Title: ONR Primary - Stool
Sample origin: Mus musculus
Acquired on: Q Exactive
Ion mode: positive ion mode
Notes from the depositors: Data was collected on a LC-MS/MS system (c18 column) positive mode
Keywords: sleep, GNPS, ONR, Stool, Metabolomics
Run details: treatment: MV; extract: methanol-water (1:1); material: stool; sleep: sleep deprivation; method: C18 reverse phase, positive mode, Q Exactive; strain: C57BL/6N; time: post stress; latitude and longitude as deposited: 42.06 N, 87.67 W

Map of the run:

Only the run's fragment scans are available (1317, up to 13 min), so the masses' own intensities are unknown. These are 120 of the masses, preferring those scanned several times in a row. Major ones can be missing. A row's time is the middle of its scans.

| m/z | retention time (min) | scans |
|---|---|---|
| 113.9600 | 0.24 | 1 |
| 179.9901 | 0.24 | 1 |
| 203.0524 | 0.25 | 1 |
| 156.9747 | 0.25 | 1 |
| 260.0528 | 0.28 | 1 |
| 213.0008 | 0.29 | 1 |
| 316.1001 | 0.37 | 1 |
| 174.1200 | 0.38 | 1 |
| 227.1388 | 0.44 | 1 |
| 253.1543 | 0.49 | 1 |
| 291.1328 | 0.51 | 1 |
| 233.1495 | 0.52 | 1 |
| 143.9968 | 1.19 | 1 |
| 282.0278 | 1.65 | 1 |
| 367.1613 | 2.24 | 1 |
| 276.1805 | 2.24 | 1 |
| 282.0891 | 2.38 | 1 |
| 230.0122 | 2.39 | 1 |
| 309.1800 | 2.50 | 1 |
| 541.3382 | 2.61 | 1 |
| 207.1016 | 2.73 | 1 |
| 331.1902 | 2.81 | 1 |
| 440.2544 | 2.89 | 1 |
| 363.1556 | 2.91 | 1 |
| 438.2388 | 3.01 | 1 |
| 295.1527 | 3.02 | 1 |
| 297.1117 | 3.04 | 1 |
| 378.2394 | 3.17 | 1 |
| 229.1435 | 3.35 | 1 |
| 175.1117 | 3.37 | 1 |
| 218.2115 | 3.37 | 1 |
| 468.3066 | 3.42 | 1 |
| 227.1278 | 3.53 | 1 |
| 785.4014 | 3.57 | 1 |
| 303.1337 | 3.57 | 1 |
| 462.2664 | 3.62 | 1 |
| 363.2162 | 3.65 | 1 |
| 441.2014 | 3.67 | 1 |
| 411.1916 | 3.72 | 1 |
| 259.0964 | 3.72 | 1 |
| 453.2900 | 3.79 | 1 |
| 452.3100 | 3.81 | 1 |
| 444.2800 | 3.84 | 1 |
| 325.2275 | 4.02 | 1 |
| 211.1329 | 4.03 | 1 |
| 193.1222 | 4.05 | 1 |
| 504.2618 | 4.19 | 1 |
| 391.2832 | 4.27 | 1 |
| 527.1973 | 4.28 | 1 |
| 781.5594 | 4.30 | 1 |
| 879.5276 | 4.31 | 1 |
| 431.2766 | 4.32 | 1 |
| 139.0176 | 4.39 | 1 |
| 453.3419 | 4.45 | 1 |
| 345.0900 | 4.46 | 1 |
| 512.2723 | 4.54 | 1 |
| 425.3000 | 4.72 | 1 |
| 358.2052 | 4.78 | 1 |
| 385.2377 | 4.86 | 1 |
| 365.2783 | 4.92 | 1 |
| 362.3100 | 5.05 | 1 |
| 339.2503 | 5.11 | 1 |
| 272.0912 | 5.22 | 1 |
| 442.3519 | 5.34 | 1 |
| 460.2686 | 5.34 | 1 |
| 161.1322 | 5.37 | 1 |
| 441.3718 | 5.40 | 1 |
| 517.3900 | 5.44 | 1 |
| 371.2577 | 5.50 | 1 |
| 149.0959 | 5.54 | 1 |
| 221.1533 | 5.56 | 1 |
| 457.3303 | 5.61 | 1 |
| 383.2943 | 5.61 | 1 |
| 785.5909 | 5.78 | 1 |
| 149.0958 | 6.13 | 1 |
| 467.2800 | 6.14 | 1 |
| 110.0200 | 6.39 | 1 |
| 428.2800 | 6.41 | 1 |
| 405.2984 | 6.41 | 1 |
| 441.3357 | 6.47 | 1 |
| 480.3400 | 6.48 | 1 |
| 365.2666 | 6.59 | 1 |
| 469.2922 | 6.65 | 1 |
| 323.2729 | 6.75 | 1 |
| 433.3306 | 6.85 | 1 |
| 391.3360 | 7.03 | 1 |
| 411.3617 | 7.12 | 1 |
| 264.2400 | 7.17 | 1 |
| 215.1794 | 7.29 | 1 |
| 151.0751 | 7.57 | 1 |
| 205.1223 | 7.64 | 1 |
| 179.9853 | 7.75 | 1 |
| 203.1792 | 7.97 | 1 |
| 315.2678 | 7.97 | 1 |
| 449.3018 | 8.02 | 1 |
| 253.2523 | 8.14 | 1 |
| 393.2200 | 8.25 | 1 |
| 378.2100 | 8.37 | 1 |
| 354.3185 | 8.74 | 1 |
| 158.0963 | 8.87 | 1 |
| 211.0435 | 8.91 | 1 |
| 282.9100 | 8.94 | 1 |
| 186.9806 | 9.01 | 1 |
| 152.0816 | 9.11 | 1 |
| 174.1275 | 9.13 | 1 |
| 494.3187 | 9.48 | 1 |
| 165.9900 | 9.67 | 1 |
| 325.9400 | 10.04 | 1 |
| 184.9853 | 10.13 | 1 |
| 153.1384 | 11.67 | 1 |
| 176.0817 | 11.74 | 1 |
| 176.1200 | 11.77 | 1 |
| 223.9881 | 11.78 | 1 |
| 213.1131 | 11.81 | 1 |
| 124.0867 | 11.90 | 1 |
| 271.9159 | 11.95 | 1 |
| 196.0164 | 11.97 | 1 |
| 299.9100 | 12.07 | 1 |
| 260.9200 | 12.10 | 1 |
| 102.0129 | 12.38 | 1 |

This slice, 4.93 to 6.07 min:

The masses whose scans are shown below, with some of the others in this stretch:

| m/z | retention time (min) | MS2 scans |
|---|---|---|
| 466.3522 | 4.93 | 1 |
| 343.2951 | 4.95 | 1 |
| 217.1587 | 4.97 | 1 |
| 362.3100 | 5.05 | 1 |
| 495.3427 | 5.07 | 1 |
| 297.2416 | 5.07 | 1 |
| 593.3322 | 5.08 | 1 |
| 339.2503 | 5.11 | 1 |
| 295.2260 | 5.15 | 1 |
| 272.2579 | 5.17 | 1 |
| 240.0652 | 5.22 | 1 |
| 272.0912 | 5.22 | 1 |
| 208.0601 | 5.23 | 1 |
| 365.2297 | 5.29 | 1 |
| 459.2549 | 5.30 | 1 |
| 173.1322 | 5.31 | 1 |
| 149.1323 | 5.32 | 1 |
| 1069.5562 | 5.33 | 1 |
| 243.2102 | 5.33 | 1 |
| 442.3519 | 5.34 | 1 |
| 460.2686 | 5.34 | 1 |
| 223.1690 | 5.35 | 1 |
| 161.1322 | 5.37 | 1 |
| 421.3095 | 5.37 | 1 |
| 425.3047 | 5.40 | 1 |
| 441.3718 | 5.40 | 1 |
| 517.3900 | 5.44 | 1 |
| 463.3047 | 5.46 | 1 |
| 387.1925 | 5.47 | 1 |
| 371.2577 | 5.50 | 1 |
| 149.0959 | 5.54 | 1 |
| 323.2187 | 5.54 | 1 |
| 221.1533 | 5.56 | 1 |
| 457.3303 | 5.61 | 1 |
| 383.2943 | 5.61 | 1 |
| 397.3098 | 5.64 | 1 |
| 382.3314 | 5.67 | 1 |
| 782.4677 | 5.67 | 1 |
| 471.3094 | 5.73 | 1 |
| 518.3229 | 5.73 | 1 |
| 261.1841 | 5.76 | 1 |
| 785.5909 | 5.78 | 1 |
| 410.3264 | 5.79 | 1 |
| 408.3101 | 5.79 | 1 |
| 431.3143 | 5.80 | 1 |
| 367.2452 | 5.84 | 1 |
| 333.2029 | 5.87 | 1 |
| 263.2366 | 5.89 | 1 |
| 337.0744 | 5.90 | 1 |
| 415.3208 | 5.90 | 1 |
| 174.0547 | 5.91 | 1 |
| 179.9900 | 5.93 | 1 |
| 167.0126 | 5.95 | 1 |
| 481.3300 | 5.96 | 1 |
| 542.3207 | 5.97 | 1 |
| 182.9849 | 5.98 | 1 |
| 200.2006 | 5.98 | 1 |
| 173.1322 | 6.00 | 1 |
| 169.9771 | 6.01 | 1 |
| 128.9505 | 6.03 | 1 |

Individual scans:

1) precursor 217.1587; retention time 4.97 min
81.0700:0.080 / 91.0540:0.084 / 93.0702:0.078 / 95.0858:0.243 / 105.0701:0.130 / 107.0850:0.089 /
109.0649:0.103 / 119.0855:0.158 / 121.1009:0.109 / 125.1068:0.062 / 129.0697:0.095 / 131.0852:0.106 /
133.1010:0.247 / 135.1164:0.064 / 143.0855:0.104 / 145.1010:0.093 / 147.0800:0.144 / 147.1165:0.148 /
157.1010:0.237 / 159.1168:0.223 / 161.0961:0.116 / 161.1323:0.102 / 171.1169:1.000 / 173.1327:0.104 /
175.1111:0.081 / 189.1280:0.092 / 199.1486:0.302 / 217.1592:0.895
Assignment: Composition C15H21O+; not identified further.
Fragment ions:
  81.0700 C6H9+ (C9H12O lost)
  91.0540 C7H7+ (C8H14O lost)
  93.0702 C7H9+ (C8H12O lost)
  95.0858 C7H11+ (C8H10O lost)
  105.0701 C8H9+ (C7H12O lost)
  107.0850 C8H11+ (C7H10O lost)
  109.0649 C7H9O+ (C8H12 lost)
  119.0855 C9H11+ (C6H10O lost)
  121.1009 C9H13+ (C6H8O lost)
  129.0697 C10H9+ (C5H12O lost)
  131.0852 C10H11+ (C5H10O lost)
  133.1010 C10H13+ (C5H8O lost)
  135.1164 C10H15+ (C5H6O lost)
  143.0855 C11H11+ (C4H10O lost)
  145.1010 C11H13+ (C4H8O lost)
  147.0800 C10H11O+ (C5H10 lost)
  147.1165 C11H15+ (C4H6O lost)
  157.1010 C12H13+ (C3H8O lost)
  159.1168 C12H15+ (C3H6O lost)
  161.0961 C11H13O+ (C4H8 lost)
  161.1323 C12H17+ (C3H4O lost)
  171.1169 C13H15+ (C2H6O lost)
  173.1327 C13H17+ (C2H4O lost)
  175.1111 C12H15O+ (C3H6 lost)
  189.1280 C13H17O+ (C2H4 lost)
  199.1486 C15H19+ (H2O lost)
  217.1592 C15H21O+ (precursor)

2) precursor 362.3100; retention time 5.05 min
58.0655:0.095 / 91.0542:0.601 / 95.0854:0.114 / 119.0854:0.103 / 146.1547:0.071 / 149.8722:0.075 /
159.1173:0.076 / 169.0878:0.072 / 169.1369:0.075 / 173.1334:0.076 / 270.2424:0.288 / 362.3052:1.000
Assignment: Fragments with one fitting formula: 159.1173 C12H15+, 119.0854 C9H11+, 95.0854 C7H11+, 91.0542 C7H7+, 58.0655 C3H8N+. Commonly read as 91.0542 (benzyl or tropylium), though other structures fit.

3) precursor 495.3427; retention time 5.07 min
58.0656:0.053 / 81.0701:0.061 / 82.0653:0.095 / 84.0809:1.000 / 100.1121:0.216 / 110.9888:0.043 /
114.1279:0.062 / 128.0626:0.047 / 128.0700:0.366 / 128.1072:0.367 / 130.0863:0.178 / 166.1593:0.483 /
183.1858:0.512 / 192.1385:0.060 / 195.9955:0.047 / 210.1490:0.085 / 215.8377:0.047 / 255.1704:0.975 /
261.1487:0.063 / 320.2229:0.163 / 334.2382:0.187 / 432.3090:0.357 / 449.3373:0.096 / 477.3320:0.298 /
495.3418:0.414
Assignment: Composition C27H47N2O6+; not identified further.
Fragment ions:
  58.0656 C3H8N+
  81.0701 C6H9+
  82.0653 C5H8N+
  84.0809 C5H10N+
  100.1121 C6H14N+
  114.1279 C7H16N+
  128.0700 C6H10NO2+
  128.1072 C7H14NO+
  130.0863 C6H12NO2+
  166.1593 C11H20N+
  183.1858 C11H23N2+
  192.1385 C12H18NO+
  210.1490 C12H20NO2+
  255.1704 C13H23N2O3+
  261.1487 C16H21O3+
  320.2229 C19H30NO3+ (C8H17NO3 lost)
  334.2382 C20H32NO3+ (C7H15NO3 lost)
  432.3090 C26H42NO4+ (CH5NO2 lost)
  449.3373 C26H45N2O4+ (CH2O2 lost)
  477.3320 C27H45N2O5+ (H2O lost)
  495.3418 C27H47N2O6+ (precursor)

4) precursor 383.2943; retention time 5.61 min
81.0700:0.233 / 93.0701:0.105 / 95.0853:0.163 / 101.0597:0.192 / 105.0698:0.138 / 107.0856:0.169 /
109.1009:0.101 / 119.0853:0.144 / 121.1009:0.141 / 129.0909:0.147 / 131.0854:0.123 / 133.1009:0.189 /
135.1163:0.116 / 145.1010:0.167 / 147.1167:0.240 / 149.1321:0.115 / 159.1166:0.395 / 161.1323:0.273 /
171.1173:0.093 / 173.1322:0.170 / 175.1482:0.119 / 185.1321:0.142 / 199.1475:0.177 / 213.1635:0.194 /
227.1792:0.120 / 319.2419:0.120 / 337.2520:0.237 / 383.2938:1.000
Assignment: Composition C26H39O2+; not identified further.
Fragment ions:
  81.0700 C6H9+
  93.0701 C7H9+
  95.0853 C7H11+
  101.0597 C5H9O2+
  105.0698 C8H9+
  107.0856 C8H11+
  109.1009 C8H13+
  119.0853 C9H11+
  121.1009 C9H13+
  129.0909 C7H13O2+
  131.0854 C10H11+
  133.1009 C10H13+
  135.1163 C10H15+
  145.1010 C11H13+
  147.1167 C11H15+
  149.1321 C11H17+
  159.1166 C12H15+
  161.1323 C12H17+
  171.1173 C13H15+
  173.1322 C13H17+
  175.1482 C13H19+
  185.1321 C14H17+ (C12H22O2 lost)
  199.1475 C15H19+ (C11H20O2 lost)
  213.1635 C16H21+ (C10H18O2 lost)
  227.1792 C17H23+ (C9H16O2 lost)
  319.2419 C24H31+
  337.2520 C24H33O+ (C2H6O lost)
  383.2938 C26H39O2+ (precursor)

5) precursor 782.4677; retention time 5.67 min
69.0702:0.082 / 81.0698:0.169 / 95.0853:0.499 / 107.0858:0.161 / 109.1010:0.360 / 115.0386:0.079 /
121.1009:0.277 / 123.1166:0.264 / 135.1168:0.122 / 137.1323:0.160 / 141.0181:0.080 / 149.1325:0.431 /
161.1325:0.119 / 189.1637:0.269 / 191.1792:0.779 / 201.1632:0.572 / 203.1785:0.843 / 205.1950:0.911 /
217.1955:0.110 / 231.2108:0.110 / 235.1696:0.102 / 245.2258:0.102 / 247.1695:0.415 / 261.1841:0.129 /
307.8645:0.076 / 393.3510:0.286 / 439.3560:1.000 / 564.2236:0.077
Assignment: C41H68NO13+; most likely C41H64O13 as [M+NH4]+. No structure assigned. Likely class: Prenol lipids.
Fragment ions:
  69.0702 C5H9+
  81.0698 C6H9+
  95.0853 C7H11+
  107.0858 C8H11+
  109.1010 C8H13+
  115.0386 C5H7O3+
  121.1009 C9H13+
  123.1166 C9H15+
  135.1168 C10H15+
  137.1323 C10H17+
  141.0181 C6H5O4+
  149.1325 C11H17+
  161.1325 C12H17+
  189.1637 C14H21+
  191.1792 C14H23+
  201.1632 C15H21+
  203.1785 C15H23+
  205.1950 C15H25+
  217.1955 C16H25+
  231.2108 C17H27+
  235.1696 C15H23O2+
  245.2258 C18H29+
  247.1695 C16H23O2+
  261.1841 C17H25O2+
  393.3510 C29H45+
  439.3560 C30H47O2+
Structure candidates for C41H64O13 [M+NH4]+, most likely first:
  Narcissiflorine, CC1(C)CCC2(C(=O)O)CCC3(C)C(=CCC4C5(C)CCC(OC6OC(C(=O)O)C(OC7OC(CO)C(O)C7O)C(O)C6O)C(C)(C)C5CCC43C)C2C1: 16%
  Momordin Ic, CC1(C)CCC2(C(=O)O)CCC3(C)C(=CCC4C5(C)CCC(OC6OC(C(=O)O)C(O)C(OC7OCC(O)C(O)C7O)C6O)C(C)(C)C5CCC43C)C2C1: 11%
  something else: 73%

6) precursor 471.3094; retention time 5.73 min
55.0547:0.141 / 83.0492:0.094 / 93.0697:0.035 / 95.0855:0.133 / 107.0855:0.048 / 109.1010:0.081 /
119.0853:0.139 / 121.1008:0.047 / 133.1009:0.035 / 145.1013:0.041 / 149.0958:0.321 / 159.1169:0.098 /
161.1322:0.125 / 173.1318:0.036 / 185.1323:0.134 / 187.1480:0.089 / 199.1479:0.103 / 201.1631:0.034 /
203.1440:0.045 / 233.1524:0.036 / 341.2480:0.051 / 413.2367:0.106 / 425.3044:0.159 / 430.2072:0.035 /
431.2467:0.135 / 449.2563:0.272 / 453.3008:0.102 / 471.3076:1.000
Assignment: Composition C29H43O5+; not identified further.
Fragment ions:
  55.0547 C4H7+
  83.0492 C5H7O+
  93.0697 C7H9+
  95.0855 C7H11+
  107.0855 C8H11+
  109.1010 C8H13+
  119.0853 C9H11+
  121.1008 C9H13+
  133.1009 C10H13+
  145.1013 C11H13+
  149.0958 C10H13O+
  159.1169 C12H15+
  161.1322 C12H17+
  173.1318 C13H17+
  185.1323 C14H17+
  187.1480 C14H19+
  199.1479 C15H19+
  201.1631 C15H21+
  233.1524 C15H21O2+
  341.2480 C23H33O2+ (C6H10O3 lost)
  425.3044 C28H41O3+ (CH2O2 lost)
  453.3008 C29H41O4+ (H2O lost)
  471.3076 C29H43O5+ (precursor)

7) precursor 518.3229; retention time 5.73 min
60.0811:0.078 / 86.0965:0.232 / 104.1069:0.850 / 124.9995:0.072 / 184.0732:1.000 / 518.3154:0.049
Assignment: Fragments are those of a lysophosphatidylcholine. Mass fits LPC 18:3, C26H48NO7P, as [M+H]+.
Fragment ions:
  60.0811 C3H10N+
  86.0965 C5H12N+
  104.1069 C5H14NO+
  124.9995 C2H6O4P+
  184.0732 C5H15NO4P+

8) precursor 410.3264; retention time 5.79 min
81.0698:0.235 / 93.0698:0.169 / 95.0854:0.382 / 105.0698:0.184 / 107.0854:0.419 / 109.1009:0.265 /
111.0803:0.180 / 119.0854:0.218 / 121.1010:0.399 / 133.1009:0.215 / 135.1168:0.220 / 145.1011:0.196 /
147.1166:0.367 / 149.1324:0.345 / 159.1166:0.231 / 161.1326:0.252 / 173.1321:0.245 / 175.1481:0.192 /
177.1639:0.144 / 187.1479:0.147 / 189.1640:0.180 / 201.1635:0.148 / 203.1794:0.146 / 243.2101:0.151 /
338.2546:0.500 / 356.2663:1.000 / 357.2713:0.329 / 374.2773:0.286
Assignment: Composition C24H44NO4+; not identified further. Likely class: Steroids and steroid derivatives.
Fragment ions:
  81.0698 C6H9+
  93.0698 C7H9+
  95.0854 C7H11+
  105.0698 C8H9+
  107.0854 C8H11+
  109.1009 C8H13+
  111.0803 C7H11O+
  119.0854 C9H11+
  121.1010 C9H13+
  133.1009 C10H13+
  135.1168 C10H15+
  145.1011 C11H13+
  147.1166 C11H15+
  149.1324 C11H17+
  159.1166 C12H15+
  161.1326 C12H17+
  173.1321 C13H17+
  175.1481 C13H19+
  177.1639 C13H21+
  187.1479 C14H19+
  189.1640 C14H21+
  201.1635 C15H21+
  203.1794 C15H23+

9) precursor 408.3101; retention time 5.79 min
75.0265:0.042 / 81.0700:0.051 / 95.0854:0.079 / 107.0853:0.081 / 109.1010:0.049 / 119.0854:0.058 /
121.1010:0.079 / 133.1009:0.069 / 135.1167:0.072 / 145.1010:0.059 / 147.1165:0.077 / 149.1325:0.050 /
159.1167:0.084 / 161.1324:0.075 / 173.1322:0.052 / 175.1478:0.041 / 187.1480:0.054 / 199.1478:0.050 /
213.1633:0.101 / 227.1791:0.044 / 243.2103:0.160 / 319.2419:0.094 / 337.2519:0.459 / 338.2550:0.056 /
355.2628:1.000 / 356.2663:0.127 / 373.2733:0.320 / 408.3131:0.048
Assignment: Tentatively 7alpha-hydroxy-3-oxo-5beta-cholan-24-oate, CC(CCC(=O)O)C1CCC2C3C(O)CC4CC(=O)CCC4(C)C3CCC12C or a related isomer (C24H38O4, [M+NH4]+).
Fragment ions:
  81.0700 C6H9+
  95.0854 C7H11+
  107.0853 C8H11+
  109.1010 C8H13+
  119.0854 C9H11+
  121.1010 C9H13+
  133.1009 C10H13+
  135.1167 C10H15+
  145.1010 C11H13+
  147.1165 C11H15+
  149.1325 C11H17+
  159.1167 C12H15+
  161.1324 C12H17+
  173.1322 C13H17+
  175.1478 C13H19+
  187.1480 C14H19+
  199.1478 C15H19+
  213.1633 C16H21+
  243.2103 C18H27+ (C6H15NO4 lost)
  319.2419 C24H31+
  337.2519 C24H33O+
  355.2628 C24H35O2+ (2 H2O + NH3 lost)
  373.2733 C24H37O3+ (H2O + NH3 lost)
  408.3131 C24H42NO4+ (precursor)

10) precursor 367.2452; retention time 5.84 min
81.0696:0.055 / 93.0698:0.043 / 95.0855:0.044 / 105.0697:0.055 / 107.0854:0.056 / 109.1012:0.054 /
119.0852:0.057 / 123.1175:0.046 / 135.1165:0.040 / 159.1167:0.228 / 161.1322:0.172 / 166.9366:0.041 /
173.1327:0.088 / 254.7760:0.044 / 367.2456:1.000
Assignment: Tentative composition C21H35O5+.
Fragment ions:
  81.0696 C6H9+
  93.0698 C7H9+
  95.0855 C7H11+
  105.0697 C8H9+
  107.0854 C8H11+
  109.1012 C8H13+
  119.0852 C9H11+
  123.1175 C9H15+
  135.1165 C10H15+
  159.1167 C12H15+
  161.1322 C12H17+
  173.1327 C13H17+ (C8H18O5 lost)
  367.2456 C21H35O5+ (precursor)
Structure candidates for C21H34O5 [M+H]+, most likely first:
  CC12CCC(O)CC1CCC1C2C(O)CC2(C)C1CCC2(O)C(=O)CO: 6%
  Cortolone, CC12CCC(O)CC1CCC1C2C(=O)CC2(C)C1CCC2(O)C(O)CO: 4%
  something else: 90%

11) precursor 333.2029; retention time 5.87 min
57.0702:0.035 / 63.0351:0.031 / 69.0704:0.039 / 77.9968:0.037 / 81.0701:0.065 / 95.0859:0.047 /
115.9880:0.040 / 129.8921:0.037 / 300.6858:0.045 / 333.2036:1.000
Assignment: Tentative composition C18H30NaO4+.

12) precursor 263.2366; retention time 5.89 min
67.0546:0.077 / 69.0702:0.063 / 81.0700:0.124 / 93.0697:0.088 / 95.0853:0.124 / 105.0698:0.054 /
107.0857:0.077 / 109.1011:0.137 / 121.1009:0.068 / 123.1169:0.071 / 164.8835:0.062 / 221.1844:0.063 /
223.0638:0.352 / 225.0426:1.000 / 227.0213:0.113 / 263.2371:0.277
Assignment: Composition C18H31O+; not identified further. Some main peaks are unassigned, so the spectrum may be mixed.

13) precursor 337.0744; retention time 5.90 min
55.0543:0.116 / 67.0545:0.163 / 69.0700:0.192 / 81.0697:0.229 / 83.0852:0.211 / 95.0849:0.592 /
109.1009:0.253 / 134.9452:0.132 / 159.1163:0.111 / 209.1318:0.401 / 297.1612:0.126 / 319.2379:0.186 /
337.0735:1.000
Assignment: Fragments with one fitting formula: 159.1163 C12H15+, 109.1009 C8H13+, 95.0849 C7H11+, 83.0852 C6H11+, 81.0697 C6H9+, 69.0700 C5H9+, 67.0545 C5H7+, 55.0543 C4H7+.

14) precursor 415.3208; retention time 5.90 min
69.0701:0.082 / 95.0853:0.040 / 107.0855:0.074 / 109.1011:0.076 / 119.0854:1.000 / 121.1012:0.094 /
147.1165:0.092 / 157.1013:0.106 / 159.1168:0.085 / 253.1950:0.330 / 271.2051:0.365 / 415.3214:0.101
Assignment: Tentatively diosgenin, CC1CCC2(OC1)OC1CC3C4CC=C5CC(O)CCC5(C)C4CCC3(C)C1C2C (C27H42O3, [M+H]+).
Fragment ions:
  69.0701 C5H9+
  95.0853 C7H11+
  107.0855 C8H11+
  109.1011 C8H13+
  119.0854 C9H11+
  121.1012 C9H13+
  147.1165 C11H15+
  157.1013 C12H13+
  159.1168 C12H15+
  253.1950 C19H25+ (C8H18O3 lost)
  271.2051 C19H27O+ (C8H16O2 lost)
  415.3214 C27H43O3+ (precursor)
Structure candidates for C27H42O3 [M+H]+, most likely first:
  diosgenin, CC1CCC2(OC1)OC1CC3C4CC=C5CC(O)CCC5(C)C4CCC3(C)C1C2C: 62%
  CC1CCC2(OC1)OC1CC3C4CC(O)C5CC=CCC5(C)C4CCC3(C)C1C2C: 9%
  CC1CCC2(OC1)OC1CC3C4CC=C5CC(O)CCC5(C)C4CCC3C1(C)C2C: 6%
  CC1CCC2(OC1)OC1C(O)C3C4CCC5CC=CCC5(C)C4CCC3(C)C1C2C: 4%
  something else: 19%

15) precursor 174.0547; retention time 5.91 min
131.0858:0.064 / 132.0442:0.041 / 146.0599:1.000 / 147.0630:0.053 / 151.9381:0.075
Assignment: C10H8NO2+; most likely C10H7NO2 as [M+H]+. No structure assigned. A better scan would help confirm this.
Fragment ions:
  132.0442 C8H6NO+ (C2H2O lost)
  146.0599 C9H8NO+ (CO lost)
Structure candidates, most likely first:
  (2-oxo-2,3-dihydro-1H-indol-3-yl)acetic acid, O=C(O)CC1C(O)=Nc2ccccc21 as [M+H-H2O]+: 16%
  N-Phenylmaleimide, O=C1C=CC(=O)N1c1ccccc1 as [M+H]+: 8%
  2-quinolinecarboxylic acid, O=C(O)c1ccc2ccccc2n1 as [M+H]+: 4%
  something else: 72%

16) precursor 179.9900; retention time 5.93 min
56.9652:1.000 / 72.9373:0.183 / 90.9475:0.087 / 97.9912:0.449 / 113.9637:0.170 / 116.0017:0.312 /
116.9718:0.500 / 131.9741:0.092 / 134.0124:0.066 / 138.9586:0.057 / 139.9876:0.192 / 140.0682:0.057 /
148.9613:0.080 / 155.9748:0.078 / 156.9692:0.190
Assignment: Likely inorganic or metal-containing ion.

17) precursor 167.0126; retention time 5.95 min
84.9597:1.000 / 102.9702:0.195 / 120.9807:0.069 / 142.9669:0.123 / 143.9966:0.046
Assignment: Likely inorganic or metal-containing ion.

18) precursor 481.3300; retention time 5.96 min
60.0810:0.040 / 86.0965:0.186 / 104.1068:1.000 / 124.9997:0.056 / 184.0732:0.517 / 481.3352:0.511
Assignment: Fragments with one fitting formula: 104.1068 C5H14NO+, 86.0965 C5H12N+. Commonly read as 104.1068 (choline), though other structures fit.

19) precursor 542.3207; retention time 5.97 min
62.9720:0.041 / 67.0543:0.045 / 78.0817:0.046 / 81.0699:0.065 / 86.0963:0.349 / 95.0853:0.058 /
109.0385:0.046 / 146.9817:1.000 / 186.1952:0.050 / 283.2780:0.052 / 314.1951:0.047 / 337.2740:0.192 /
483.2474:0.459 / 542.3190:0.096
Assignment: Probably LPC 18:2, C26H50NO7P, as [M+Na]+.
Fragment ions:
  67.0543 C5H7+
  81.0699 C6H9+
  86.0963 C5H12N+
  95.0853 C7H11+
  146.9817 C2H5NaO4P+
  337.2740 C21H37O3+
  483.2474 C23H41NaO7P+ (C3H9N lost)
  542.3190 C26H50NNaO7P+ (precursor)

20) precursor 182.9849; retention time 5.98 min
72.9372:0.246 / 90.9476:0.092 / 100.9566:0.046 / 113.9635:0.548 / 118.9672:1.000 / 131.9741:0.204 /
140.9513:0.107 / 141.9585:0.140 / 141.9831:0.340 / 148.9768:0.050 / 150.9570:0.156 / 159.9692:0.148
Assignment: Likely inorganic or metal-containing ion.

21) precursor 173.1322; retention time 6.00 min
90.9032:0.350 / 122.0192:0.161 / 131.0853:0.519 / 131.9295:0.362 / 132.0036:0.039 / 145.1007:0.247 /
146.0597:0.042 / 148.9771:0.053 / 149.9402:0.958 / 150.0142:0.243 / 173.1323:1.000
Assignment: Tentative composition C13H17+. Some main peaks are unassigned, so the spectrum may be mixed.

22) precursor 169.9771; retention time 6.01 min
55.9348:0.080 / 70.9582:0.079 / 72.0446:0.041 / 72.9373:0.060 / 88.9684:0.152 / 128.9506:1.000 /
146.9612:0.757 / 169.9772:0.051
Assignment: Likely inorganic or metal-containing ion.

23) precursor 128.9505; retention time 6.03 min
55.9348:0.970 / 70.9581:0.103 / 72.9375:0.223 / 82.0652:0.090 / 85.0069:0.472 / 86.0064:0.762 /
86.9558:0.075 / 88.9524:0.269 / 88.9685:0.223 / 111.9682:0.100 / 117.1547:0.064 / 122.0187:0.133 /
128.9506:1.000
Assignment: Likely inorganic or metal-containing ion.

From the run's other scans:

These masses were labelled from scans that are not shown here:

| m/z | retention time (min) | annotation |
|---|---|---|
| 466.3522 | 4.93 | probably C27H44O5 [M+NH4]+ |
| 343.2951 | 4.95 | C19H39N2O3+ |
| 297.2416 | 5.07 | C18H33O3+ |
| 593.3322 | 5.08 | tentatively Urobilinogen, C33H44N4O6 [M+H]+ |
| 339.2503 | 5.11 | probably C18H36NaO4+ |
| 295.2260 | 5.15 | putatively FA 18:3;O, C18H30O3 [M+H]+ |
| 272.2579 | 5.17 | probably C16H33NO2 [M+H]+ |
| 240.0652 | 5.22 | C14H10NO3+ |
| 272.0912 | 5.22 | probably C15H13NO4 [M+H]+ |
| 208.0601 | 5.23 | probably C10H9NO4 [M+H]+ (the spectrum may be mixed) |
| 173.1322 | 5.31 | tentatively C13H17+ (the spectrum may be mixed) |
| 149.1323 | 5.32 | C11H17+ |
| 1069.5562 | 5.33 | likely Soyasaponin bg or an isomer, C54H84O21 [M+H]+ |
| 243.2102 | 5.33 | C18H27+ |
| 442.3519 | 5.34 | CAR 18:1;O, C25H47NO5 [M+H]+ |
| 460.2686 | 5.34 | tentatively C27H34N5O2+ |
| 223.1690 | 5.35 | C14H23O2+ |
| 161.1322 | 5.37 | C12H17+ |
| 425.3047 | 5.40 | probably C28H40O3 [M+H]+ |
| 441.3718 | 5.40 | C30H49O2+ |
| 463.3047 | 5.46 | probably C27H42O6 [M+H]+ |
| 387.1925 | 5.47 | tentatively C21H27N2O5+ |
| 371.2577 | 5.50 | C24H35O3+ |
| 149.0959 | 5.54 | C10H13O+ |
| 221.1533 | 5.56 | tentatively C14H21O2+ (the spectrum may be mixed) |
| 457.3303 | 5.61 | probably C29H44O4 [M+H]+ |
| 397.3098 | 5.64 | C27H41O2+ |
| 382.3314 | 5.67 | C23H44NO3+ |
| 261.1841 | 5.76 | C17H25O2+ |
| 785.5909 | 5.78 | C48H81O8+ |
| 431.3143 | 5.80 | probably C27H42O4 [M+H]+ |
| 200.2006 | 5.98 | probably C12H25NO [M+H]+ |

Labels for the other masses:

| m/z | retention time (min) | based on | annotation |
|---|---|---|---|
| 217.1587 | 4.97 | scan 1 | C15H21O+ |
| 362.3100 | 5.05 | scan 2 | not assigned |
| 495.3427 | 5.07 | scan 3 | C27H47N2O6+ |
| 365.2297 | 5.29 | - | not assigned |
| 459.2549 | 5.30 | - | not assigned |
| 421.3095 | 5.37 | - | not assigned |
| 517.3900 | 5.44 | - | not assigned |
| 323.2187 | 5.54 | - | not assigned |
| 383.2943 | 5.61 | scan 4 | C26H39O2+ |
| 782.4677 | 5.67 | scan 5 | probably C41H64O13 [M+NH4]+ |
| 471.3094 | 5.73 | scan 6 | C29H43O5+ |
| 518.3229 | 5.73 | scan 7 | LPC 18:3, C26H48NO7P [M+H]+ |
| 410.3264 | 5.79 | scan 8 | C24H44NO4+ |
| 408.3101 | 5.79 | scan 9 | tentatively 7alpha-hydroxy-3-oxo-5beta-cholan-24-oate or an isomer, C24H38O4 [M+NH4]+ |
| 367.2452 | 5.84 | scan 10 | tentatively C21H35O5+ |
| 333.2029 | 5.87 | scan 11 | tentatively C18H30NaO4+ |
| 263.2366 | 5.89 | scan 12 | probably C18H31O+ (the spectrum may be mixed) |
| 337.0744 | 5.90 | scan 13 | not assigned |
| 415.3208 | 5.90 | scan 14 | tentatively diosgenin, C27H42O3 [M+H]+ |
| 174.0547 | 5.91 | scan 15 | probably C10H7NO2 [M+H]+ |
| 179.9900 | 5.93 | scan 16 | probably an inorganic or metal-containing ion |
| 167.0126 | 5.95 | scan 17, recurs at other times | probably an inorganic or metal-containing ion (perhaps background, or a peak's tail) |
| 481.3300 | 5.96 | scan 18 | not assigned |
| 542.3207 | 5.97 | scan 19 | likely LPC 18:2, C26H50NO7P [M+Na]+ |
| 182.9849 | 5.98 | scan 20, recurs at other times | probably an inorganic or metal-containing ion (perhaps background, or a peak's tail) |
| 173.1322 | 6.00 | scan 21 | tentatively C13H17+ (the spectrum may be mixed) |
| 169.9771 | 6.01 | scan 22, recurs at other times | probably an inorganic or metal-containing ion (perhaps background, or a peak's tail) |
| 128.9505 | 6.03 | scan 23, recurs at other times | probably an inorganic or metal-containing ion (perhaps background, or a peak's tail) |